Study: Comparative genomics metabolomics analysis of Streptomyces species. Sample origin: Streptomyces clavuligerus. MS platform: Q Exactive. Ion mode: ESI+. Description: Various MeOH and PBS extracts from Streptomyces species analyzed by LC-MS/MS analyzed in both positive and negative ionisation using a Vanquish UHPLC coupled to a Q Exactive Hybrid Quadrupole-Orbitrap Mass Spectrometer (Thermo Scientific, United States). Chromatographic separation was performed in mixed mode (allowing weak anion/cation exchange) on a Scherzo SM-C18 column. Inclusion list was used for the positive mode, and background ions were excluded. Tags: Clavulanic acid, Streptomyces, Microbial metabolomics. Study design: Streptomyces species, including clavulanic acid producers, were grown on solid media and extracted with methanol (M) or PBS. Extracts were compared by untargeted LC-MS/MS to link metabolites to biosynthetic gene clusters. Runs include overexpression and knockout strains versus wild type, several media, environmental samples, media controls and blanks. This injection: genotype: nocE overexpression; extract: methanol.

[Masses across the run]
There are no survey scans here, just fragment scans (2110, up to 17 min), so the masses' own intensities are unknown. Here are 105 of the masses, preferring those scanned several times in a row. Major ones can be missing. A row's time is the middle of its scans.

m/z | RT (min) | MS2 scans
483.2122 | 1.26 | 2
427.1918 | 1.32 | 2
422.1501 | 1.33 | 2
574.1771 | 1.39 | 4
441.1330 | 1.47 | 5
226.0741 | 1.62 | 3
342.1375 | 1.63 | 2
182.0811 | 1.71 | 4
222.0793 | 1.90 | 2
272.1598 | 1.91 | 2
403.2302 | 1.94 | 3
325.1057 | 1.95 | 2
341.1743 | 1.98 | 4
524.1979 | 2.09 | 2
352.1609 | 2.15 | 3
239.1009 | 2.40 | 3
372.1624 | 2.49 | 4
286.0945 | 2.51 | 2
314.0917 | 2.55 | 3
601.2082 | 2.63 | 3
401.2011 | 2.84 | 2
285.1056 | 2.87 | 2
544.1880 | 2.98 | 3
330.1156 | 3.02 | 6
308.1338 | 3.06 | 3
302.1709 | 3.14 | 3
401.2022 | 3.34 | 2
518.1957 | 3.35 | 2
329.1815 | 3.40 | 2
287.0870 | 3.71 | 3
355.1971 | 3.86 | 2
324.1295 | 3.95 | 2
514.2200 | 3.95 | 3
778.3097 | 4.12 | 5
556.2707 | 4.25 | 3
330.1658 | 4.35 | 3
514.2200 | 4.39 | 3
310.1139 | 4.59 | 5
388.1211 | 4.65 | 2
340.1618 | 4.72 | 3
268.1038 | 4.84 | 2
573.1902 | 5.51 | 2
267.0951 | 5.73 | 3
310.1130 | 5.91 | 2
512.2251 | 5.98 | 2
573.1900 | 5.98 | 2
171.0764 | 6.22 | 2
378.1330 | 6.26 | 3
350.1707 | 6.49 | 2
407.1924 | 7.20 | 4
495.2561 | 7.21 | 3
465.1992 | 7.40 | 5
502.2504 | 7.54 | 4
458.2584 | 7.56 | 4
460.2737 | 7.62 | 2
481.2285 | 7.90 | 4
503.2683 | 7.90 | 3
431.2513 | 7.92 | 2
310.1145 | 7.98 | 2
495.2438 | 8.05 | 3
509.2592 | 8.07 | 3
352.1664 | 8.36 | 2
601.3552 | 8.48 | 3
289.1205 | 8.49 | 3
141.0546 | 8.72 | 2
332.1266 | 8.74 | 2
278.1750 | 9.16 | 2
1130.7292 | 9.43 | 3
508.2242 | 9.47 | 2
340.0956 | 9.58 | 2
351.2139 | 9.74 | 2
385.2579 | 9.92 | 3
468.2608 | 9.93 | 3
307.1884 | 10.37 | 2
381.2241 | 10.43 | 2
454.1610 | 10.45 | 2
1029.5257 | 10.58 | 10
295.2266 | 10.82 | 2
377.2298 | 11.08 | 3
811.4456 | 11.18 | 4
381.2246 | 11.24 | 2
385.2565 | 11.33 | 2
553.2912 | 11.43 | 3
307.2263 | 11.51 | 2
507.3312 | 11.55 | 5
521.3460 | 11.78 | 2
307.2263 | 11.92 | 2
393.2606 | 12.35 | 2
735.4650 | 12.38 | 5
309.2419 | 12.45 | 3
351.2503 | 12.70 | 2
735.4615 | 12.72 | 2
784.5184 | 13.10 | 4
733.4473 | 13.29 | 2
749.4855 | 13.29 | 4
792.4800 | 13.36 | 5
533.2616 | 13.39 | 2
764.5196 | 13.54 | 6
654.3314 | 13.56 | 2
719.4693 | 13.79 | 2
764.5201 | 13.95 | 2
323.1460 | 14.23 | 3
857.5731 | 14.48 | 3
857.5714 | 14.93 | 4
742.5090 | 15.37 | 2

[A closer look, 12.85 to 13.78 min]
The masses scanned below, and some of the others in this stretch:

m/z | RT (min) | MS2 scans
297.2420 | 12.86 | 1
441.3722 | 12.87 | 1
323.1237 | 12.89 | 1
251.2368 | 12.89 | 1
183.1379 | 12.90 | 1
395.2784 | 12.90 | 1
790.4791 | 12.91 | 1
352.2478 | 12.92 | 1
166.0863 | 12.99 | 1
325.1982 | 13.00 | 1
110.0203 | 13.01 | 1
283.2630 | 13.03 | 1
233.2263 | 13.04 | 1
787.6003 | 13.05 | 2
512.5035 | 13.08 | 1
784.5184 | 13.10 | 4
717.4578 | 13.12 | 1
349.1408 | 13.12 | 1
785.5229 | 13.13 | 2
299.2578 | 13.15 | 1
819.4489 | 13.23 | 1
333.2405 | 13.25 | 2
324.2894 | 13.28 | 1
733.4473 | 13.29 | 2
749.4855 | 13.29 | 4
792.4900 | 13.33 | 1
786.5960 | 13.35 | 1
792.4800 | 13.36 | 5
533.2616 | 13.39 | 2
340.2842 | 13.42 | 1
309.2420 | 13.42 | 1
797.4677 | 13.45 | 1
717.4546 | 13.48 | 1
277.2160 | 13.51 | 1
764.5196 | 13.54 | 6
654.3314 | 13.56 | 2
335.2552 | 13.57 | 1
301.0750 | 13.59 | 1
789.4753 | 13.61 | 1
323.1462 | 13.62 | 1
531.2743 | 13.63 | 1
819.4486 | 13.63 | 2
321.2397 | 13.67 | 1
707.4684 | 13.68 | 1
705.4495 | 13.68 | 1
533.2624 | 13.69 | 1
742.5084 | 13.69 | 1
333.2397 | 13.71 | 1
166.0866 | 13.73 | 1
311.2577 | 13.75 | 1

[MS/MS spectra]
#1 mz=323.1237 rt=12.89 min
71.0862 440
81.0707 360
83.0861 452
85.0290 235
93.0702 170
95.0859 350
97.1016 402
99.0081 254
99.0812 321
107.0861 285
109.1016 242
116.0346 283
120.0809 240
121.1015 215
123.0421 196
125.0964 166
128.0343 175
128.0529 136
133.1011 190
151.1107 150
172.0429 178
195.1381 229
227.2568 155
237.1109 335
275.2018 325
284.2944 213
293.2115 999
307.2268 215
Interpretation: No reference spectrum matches. No formula scored well. Small ions: 133.1011 C10H13+, 128.0343 C5H6NO3+, 125.0964 C8H13O+, 121.1015 C9H13+, 120.0809 C8H10N+, 116.0346 C4H6NO3+, 109.1016 C8H13+, 107.0861 C8H11+, 99.0812 C6H11O+, 99.0081 C4H3O3+, 97.1016 C7H13+, 95.0859 C7H11+, 93.0702 C7H9+, 85.0290 C4H5O2+, 83.0861 C6H11+, 71.0862 C5H11+.

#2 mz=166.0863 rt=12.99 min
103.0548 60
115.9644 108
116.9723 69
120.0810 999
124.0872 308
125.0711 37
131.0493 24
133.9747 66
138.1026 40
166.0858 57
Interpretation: Ion formula C9H12NO2+; adduct and structure open.
Ranked candidates for C9H11NO2 [M+H]+: Phenylalanine, NC(Cc1ccccc1)C(=O)O, p=0.17; 3-(hydroxymethyl)-6,7-dihydro-5H-indolizin-8-one, O=C1CCCn2c(CO)ccc21, p=0.03; something else, p=0.80
Peaks: m/z 103.0548 C8H7+ loss of CH5NO2; m/z 120.0810 C8H10N+ loss of CH2O2; m/z 166.0858 C9H12NO2+ precursor

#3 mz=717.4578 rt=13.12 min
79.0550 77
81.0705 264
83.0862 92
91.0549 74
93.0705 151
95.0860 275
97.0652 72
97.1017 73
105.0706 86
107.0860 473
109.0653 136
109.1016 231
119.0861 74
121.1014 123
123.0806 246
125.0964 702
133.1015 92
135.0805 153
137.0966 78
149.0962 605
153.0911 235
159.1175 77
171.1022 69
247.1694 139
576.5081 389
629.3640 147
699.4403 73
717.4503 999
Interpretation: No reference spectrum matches. Formula candidates: C41H65O10+, score 0.54. If right, neutral C41H64O10, [M+H]+. Under C41H65O10+: assigned ions: 247.1694 C16H23O2+, 171.1022 C9H15O3+, 159.1175 C12H15+, 153.0911 C9H13O2+, 149.0962 C10H13O+, 137.0966 C9H13O+, 135.0805 C9H11O+, 133.1015 C10H13+, 125.0964 C8H13O+, 123.0806 C8H11O+, 121.1014 C9H13+, 119.0861 C9H11+, 109.1016 C8H13+, 109.0653 C7H9O+, 107.0860 C8H11+, 105.0706 C8H9+, 97.1017 C7H13+, 97.0652 C6H9O+, 95.0860 C7H11+, 93.0705 C7H9+, 91.0549 C7H7+, 83.0862 C6H11+, 81.0705 C6H9+, 79.0550 C6H7+.

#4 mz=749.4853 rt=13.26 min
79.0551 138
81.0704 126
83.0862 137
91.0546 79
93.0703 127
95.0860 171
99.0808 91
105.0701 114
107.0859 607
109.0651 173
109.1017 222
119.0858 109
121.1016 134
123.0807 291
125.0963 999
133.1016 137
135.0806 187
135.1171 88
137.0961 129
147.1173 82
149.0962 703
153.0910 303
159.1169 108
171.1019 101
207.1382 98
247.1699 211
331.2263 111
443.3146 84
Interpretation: Ion formula C42H69O11+; adduct and structure open.
Peaks: m/z 79.0551 C6H7+; m/z 81.0704 C6H9+; m/z 83.0862 C6H11+; m/z 91.0546 C7H7+; m/z 93.0703 C7H9+; m/z 95.0860 C7H11+; m/z 99.0808 C6H11O+; m/z 105.0701 C8H9+; m/z 107.0859 C8H11+; m/z 109.0651 C7H9O+; m/z 109.1017 C8H13+; m/z 119.0858 C9H11+; m/z 121.1016 C9H13+; m/z 123.0807 C8H11O+; m/z 125.0963 C8H13O+; m/z 133.1016 C10H13+; m/z 135.0806 C9H11O+; m/z 135.1171 C10H15+; m/z 137.0961 C9H13O+; m/z 147.1173 C11H15+; m/z 149.0962 C10H13O+; m/z 153.0910 C9H13O2+; m/z 159.1169 C12H15+; m/z 171.1019 C9H15O3+; m/z 207.1382 C13H19O2+; m/z 247.1699 C16H23O2+

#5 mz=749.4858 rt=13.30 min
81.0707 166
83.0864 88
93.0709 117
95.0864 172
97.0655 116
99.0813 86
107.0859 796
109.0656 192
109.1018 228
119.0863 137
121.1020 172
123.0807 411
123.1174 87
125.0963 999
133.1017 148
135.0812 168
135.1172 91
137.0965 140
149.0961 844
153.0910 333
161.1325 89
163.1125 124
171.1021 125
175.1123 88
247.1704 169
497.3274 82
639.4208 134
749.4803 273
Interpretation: Ion formula C42H69O11+; adduct and structure open.
Peaks: m/z 81.0707 C6H9+; m/z 83.0864 C6H11+; m/z 93.0709 C7H9+; m/z 95.0864 C7H11+; m/z 97.0655 C6H9O+; m/z 99.0813 C6H11O+; m/z 107.0859 C8H11+; m/z 109.0656 C7H9O+; m/z 109.1018 C8H13+; m/z 119.0863 C9H11+; m/z 121.1020 C9H13+; m/z 123.0807 C8H11O+; m/z 123.1174 C9H15+; m/z 125.0963 C8H13O+; m/z 133.1017 C10H13+; m/z 135.0812 C9H11O+; m/z 135.1172 C10H15+; m/z 137.0965 C9H13O+; m/z 149.0961 C10H13O+; m/z 153.0910 C9H13O2+; m/z 161.1325 C12H17+; m/z 163.1125 C11H15O+; m/z 171.1021 C9H15O3+; m/z 175.1123 C12H15O+; m/z 247.1704 C16H23O2+; m/z 497.3274 C31H45O5+; m/z 749.4803 C42H69O11+ precursor

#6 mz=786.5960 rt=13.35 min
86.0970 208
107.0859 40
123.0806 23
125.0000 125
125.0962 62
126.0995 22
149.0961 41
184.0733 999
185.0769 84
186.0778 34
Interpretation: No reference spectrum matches. No formula scored well. Small ions: 125.0962 C8H13O+, 86.0970 C5H12N+.

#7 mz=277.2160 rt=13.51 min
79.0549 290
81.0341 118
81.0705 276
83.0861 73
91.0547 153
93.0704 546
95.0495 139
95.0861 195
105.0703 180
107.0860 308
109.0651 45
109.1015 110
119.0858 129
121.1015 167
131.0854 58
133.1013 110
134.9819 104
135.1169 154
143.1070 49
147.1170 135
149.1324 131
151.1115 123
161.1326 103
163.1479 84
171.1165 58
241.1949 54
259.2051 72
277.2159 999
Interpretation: Ion formula C18H29O2+; adduct and structure open.
Peaks: m/z 79.0549 C6H7+; m/z 81.0341 C5H5O+; m/z 81.0705 C6H9+; m/z 83.0861 C6H11+; m/z 91.0547 C7H7+; m/z 93.0704 C7H9+; m/z 95.0495 C6H7O+; m/z 95.0861 C7H11+; m/z 105.0703 C8H9+; m/z 107.0860 C8H11+; m/z 109.0651 C7H9O+; m/z 109.1015 C8H13+; m/z 119.0858 C9H11+; m/z 121.1015 C9H13+; m/z 131.0854 C10H11+; m/z 133.1013 C10H13+; m/z 135.1169 C10H15+; m/z 143.1070 C8H15O2+; m/z 147.1170 C11H15+; m/z 149.1324 C11H17+; m/z 151.1115 C10H15O+; m/z 161.1326 C12H17+; m/z 163.1479 C12H19+; m/z 241.1949 C18H25+ loss of 2 H2O; m/z 277.2159 C18H29O2+ precursor

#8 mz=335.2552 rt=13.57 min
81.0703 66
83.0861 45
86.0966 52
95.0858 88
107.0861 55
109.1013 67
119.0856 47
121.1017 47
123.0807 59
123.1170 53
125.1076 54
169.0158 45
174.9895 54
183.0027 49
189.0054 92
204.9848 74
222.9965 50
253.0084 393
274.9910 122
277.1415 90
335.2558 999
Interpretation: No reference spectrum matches. No formula scored well. Small ions: 125.1076 C7H13N2+, 123.1170 C9H15+, 123.0807 C8H11O+, 121.1017 C9H13+, 119.0856 C9H11+, 109.1013 C8H13+, 107.0861 C8H11+, 95.0858 C7H11+, 86.0966 C5H12N+, 83.0861 C6H11+, 81.0703 C6H9+.

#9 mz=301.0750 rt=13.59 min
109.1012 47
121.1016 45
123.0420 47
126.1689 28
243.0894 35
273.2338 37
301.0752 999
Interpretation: Tentative composition C14H13N4O2S+.

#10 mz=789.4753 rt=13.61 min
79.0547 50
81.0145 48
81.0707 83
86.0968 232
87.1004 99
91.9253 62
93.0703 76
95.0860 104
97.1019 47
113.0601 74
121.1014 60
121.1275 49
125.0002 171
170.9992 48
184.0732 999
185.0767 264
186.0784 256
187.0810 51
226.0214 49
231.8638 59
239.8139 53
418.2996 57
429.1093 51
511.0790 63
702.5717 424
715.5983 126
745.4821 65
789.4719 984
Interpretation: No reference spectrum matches. No formula scored well. Small ions: 121.1014 C9H13+, 113.0601 C6H9O2+, 95.0860 C7H11+, 93.0703 C7H9+, 86.0968 C5H12N+, 79.0547 C6H7+.

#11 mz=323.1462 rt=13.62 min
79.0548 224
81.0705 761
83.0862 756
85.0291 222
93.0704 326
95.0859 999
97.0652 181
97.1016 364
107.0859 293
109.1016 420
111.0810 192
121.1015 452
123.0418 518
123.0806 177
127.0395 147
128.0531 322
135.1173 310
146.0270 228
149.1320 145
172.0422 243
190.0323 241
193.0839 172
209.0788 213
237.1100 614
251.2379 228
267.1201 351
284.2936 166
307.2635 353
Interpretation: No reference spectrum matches. No formula scored well. Small ions: 135.1173 C10H15+, 127.0395 C6H7O3+, 123.0806 C8H11O+, 121.1015 C9H13+, 111.0810 C7H11O+, 109.1016 C8H13+, 107.0859 C8H11+, 97.1016 C7H13+, 97.0652 C6H9O+, 95.0859 C7H11+, 93.0704 C7H9+, 85.0291 C4H5O2+, 83.0862 C6H11+, 81.0705 C6H9+, 79.0548 C6H7+.

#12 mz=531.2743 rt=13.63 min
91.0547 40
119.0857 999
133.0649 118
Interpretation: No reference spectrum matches. Formula candidates: C33H39O6+, score 0.81; C28H44NaO6S+, score 0.15. Under C33H39O6+: peaks explained: 133.0649 C9H9O+, 119.0857 C9H11+, 91.0547 C7H7+.

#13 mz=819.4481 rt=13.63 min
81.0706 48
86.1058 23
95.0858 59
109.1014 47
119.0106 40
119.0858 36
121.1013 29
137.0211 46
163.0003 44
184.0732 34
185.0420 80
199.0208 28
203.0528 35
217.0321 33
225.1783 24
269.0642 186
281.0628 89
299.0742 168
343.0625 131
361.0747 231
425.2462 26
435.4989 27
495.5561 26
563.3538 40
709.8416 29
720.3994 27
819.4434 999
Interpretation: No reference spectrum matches. No formula scored well. Small ions: 121.1013 C9H13+, 119.0858 C9H11+, 109.1014 C8H13+, 95.0858 C7H11+, 81.0706 C6H9+.

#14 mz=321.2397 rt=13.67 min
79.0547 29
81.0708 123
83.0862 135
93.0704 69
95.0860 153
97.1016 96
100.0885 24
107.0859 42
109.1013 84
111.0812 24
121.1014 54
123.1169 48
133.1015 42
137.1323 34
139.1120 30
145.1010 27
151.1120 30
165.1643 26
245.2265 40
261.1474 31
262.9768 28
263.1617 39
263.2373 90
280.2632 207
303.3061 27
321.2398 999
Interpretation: Tentative composition C18H34NaO3+. This scan alone may not settle the call.
Peaks: m/z 79.0547 C6H7+; m/z 81.0708 C6H9+; m/z 83.0862 C6H11+; m/z 93.0704 C7H9+; m/z 95.0860 C7H11+; m/z 97.1016 C7H13+; m/z 107.0859 C8H11+; m/z 109.1013 C8H13+; m/z 111.0812 C7H11O+; m/z 121.1014 C9H13+; m/z 123.1169 C9H15+; m/z 133.1015 C10H13+; m/z 137.1323 C10H17+; m/z 139.1120 C9H15O+; m/z 145.1010 C11H13+; m/z 151.1120 C10H15O+; m/z 165.1643 C12H21+; m/z 245.2265 C18H29+; m/z 263.1617 C14H24NaO3+ loss of C4H10; m/z 263.2373 C18H31O+; m/z 321.2398 C18H34NaO3+ precursor

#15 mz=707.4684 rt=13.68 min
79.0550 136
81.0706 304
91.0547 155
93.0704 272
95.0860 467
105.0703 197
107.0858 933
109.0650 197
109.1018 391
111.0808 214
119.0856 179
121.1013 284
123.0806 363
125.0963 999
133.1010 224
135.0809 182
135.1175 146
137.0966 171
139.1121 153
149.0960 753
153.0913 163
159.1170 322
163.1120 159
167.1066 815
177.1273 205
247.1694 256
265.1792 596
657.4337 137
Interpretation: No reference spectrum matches. Formula candidates: C35H67N2O12+, score 0.38; C47H63O5+, score 0.09. Small ions: 163.1120 C11H15O+, 159.1170 C12H15+, 153.0913 C9H13O2+, 149.0960 C10H13O+, 139.1121 C9H15O+, 137.0966 C9H13O+, 135.1175 C10H15+, 135.0809 C9H11O+, 133.1010 C10H13+, 125.0963 C8H13O+, 123.0806 C8H11O+, 121.1013 C9H13+, 119.0856 C9H11+, 111.0808 C7H11O+, 109.1018 C8H13+, 109.0650 C7H9O+, 107.0858 C8H11+, 105.0703 C8H9+, 95.0860 C7H11+, 93.0704 C7H9+, 91.0547 C7H7+, 81.0706 C6H9+.

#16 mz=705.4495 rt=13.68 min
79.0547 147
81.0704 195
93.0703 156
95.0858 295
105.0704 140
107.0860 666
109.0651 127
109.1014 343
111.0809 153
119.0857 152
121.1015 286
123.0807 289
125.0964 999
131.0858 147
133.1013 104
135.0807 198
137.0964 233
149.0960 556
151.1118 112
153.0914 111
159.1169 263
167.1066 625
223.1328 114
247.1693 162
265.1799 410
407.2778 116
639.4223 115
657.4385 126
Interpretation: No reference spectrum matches. Formula candidates: C40H66O8P+, score 0.30. Small ions: 159.1169 C12H15+, 153.0914 C9H13O2+, 151.1118 C10H15O+, 149.0960 C10H13O+, 137.0964 C9H13O+, 135.0807 C9H11O+, 133.1013 C10H13+, 131.0858 C10H11+, 125.0964 C8H13O+, 123.0807 C8H11O+, 121.1015 C9H13+, 119.0857 C9H11+, 111.0809 C7H11O+, 109.1014 C8H13+, 109.0651 C7H9O+, 107.0860 C8H11+, 105.0704 C8H9+, 95.0858 C7H11+, 93.0703 C7H9+, 81.0704 C6H9+, 79.0547 C6H7+.

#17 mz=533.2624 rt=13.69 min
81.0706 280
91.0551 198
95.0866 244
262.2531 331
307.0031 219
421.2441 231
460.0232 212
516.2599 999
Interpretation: Likely formula C29H38N2O6 ([M+Na]+, ion C29H38N2NaO6+). Another ion of the same compound would help confirm this.
Peaks: m/z 81.0706 C6H9+; m/z 91.0551 C7H7+; m/z 95.0866 C7H11+; m/z 262.2531 C18H32N+; m/z 516.2599 C29H37N2NaO5+•

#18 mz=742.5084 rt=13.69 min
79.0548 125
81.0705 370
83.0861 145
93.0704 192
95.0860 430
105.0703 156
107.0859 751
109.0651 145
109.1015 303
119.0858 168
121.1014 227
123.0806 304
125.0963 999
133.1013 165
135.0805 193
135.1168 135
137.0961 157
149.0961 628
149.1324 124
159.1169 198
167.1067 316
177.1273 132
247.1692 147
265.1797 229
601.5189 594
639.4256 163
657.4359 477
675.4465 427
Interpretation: Tentatively Nigericin, COC1CC(CC2CCC(C)C(C(C)C(=O)O)O2)OC2(OC(C)(C3CCC(C)(C4OC(C5OC(O)(CO)C(C)CC5C)CC4C)O3)CC2C)C1C (C40H68O11, [M+NH4]+).
Ranked candidates for C40H68O11 [M+NH4]+: Nigericin, COC1CC(CC2CCC(C)C(C(C)C(=O)O)O2)OC2(OC(C)(C3CCC(C)(C4OC(C5OC(O)(CO)C(C)CC5C)CC4C)O3)CC2C)C1C, p=0.51; Abierixin, COC1CC(CC(O)CCC(C)C=C(C)C(=O)O)OC2(OC(C)(C3CCC(C)(C4OC(C5OC(O)(CO)C(C)CC5C)CC4C)O3)CC2C)C1C, p=0.12; CC1CC(C)C(O)(CO)OC1C1CC(C)C(C2(C)CCC(C3(C)CC(C)C4(OC(CC5CCC(C)C(C(C)C(=O)O)O5)CC(CO)C4C)O3)O2)O1, p=0.04; something else, p=0.33
Peaks: m/z 79.0548 C6H7+; m/z 81.0705 C6H9+; m/z 83.0861 C6H11+; m/z 93.0704 C7H9+; m/z 95.0860 C7H11+; m/z 105.0703 C8H9+; m/z 107.0859 C8H11+; m/z 109.0651 C7H9O+; m/z 109.1015 C8H13+; m/z 119.0858 C9H11+; m/z 121.1014 C9H13+; m/z 123.0806 C8H11O+; m/z 125.0963 C8H13O+; m/z 133.1013 C10H13+; m/z 135.0805 C9H11O+; m/z 135.1168 C10H15+; m/z 137.0961 C9H13O+; m/z 149.0961 C10H13O+; m/z 149.1324 C11H17+; m/z 159.1169 C12H15+; m/z 167.1067 C10H15O2+; m/z 177.1273 C12H17O+; m/z 247.1692 C16H23O2+; m/z 265.1797 C16H25O3+; m/z 601.5189 C39H69O4+; m/z 639.4256 C39H59O7+; m/z 657.4359 C39H61O8+; m/z 675.4465 C39H63O9+

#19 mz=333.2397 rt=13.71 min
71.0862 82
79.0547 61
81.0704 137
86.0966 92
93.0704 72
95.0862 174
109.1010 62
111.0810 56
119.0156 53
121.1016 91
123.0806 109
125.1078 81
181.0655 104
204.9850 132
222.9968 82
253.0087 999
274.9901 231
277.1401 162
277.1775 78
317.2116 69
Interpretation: Ion formula C19H34NaO3+; adduct and structure open. Another ion of the same compound would help confirm this. Much of the strong signal is not assigned to this ion.

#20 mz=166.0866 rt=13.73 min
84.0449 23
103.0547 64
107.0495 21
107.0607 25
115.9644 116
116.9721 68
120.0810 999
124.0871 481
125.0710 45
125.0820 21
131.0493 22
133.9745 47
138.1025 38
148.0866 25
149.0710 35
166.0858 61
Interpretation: Tentatively Phenylalanine, NC(Cc1ccccc1)C(=O)O (C9H11NO2, [M+H]+).
Ranked candidates for C9H11NO2 [M+H]+: Phenylalanine, NC(Cc1ccccc1)C(=O)O, p=0.64; something else, p=0.36
Peaks: m/z 103.0547 C8H7+ loss of CH5NO2; m/z 120.0810 C8H10N+ loss of CH2O2; m/z 166.0858 C9H12NO2+ precursor

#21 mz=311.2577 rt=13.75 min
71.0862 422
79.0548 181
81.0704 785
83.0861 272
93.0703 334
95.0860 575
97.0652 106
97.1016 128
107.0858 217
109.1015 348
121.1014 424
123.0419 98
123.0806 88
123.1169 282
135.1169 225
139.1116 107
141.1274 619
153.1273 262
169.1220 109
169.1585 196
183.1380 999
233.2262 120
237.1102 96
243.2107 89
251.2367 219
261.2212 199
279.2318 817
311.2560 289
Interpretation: Likely the lipid FA 18:2;O methyl ester (C19H34O3, [M+H]+).
Peaks: m/z 71.0862 C5H11+; m/z 79.0548 C6H7+; m/z 81.0704 C6H9+; m/z 83.0861 C6H11+; m/z 93.0703 C7H9+; m/z 95.0860 C7H11+; m/z 97.0652 C6H9O+; m/z 97.1016 C7H13+; m/z 107.0858 C8H11+; m/z 109.1015 C8H13+; m/z 121.1014 C9H13+; m/z 123.0806 C8H11O+; m/z 123.1169 C9H15+; m/z 135.1169 C10H15+; m/z 139.1116 C9H15O+; m/z 141.1274 C9H17O+; m/z 153.1273 C10H17O+; m/z 169.1220 C10H17O2+; m/z 169.1585 C11H21O+; m/z 183.1380 C11H19O2+; m/z 233.2262 C17H29+ loss of C2H6O3; m/z 243.2107 C18H27+; m/z 251.2367 C17H31O+ loss of C2H4O2; m/z 261.2212 C18H29O+; m/z 279.2318 C18H31O2+ loss of CH4O; m/z 311.2560 C19H35O3+ precursor

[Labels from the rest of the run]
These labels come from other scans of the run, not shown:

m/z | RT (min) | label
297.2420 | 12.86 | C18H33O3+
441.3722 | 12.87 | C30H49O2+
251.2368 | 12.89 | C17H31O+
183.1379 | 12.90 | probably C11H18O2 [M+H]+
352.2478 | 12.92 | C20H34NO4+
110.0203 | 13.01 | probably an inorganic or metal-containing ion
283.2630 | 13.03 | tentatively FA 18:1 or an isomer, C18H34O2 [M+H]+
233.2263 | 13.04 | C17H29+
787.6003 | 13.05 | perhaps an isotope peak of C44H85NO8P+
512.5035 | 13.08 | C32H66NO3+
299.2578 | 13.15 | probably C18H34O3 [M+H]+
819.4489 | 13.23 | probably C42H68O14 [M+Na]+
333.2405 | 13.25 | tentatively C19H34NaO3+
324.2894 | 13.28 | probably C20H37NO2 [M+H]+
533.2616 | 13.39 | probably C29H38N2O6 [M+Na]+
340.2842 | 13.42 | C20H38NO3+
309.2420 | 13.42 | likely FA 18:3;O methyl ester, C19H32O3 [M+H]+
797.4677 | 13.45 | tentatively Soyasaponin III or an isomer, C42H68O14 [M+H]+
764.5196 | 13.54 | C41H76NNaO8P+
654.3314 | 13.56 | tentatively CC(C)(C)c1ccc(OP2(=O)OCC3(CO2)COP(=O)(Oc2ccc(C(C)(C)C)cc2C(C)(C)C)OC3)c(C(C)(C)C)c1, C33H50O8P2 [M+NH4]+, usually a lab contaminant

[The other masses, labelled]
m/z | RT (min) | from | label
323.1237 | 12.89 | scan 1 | unknown
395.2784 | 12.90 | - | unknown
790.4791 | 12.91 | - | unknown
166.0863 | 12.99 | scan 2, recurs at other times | C9H12NO2+ (perhaps background, or a peak's tail)
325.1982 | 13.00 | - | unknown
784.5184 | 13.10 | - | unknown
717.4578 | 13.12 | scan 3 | unknown
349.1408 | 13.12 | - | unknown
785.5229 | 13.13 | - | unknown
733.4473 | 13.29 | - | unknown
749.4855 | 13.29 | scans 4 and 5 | C42H69O11+
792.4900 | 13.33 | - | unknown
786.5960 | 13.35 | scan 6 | unknown
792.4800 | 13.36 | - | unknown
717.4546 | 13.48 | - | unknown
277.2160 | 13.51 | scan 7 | C18H29O2+
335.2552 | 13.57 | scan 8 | unknown
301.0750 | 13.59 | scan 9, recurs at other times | tentatively C14H13N4O2S+ (perhaps background, or a peak's tail)
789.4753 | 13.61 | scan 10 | unknown
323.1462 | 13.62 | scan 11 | unknown
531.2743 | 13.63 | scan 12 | unknown
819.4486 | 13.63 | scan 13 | unknown
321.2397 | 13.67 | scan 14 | tentatively C18H34NaO3+
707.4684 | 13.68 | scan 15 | unknown
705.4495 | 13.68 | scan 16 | unknown
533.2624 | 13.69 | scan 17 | probably C29H38N2O6 [M+Na]+
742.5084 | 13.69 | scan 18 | tentatively Nigericin, C40H68O11 [M+NH4]+
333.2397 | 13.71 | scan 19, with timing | probably [M+Na]+ of the molecule that gives 311.2577 (likely FA 18:2;O methyl ester)
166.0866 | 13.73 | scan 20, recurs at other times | tentatively Phenylalanine, C9H11NO2 [M+H]+ (perhaps background, or a peak's tail)
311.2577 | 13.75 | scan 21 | likely FA 18:2;O methyl ester, C19H34O3 [M+H]+

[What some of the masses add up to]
- At 13.75 min, 2 masses probably come from one molecule, likely FA 18:2;O methyl ester (C19H34O3): 311.2577 [M+H]+ and 333.2397 [M+Na]+.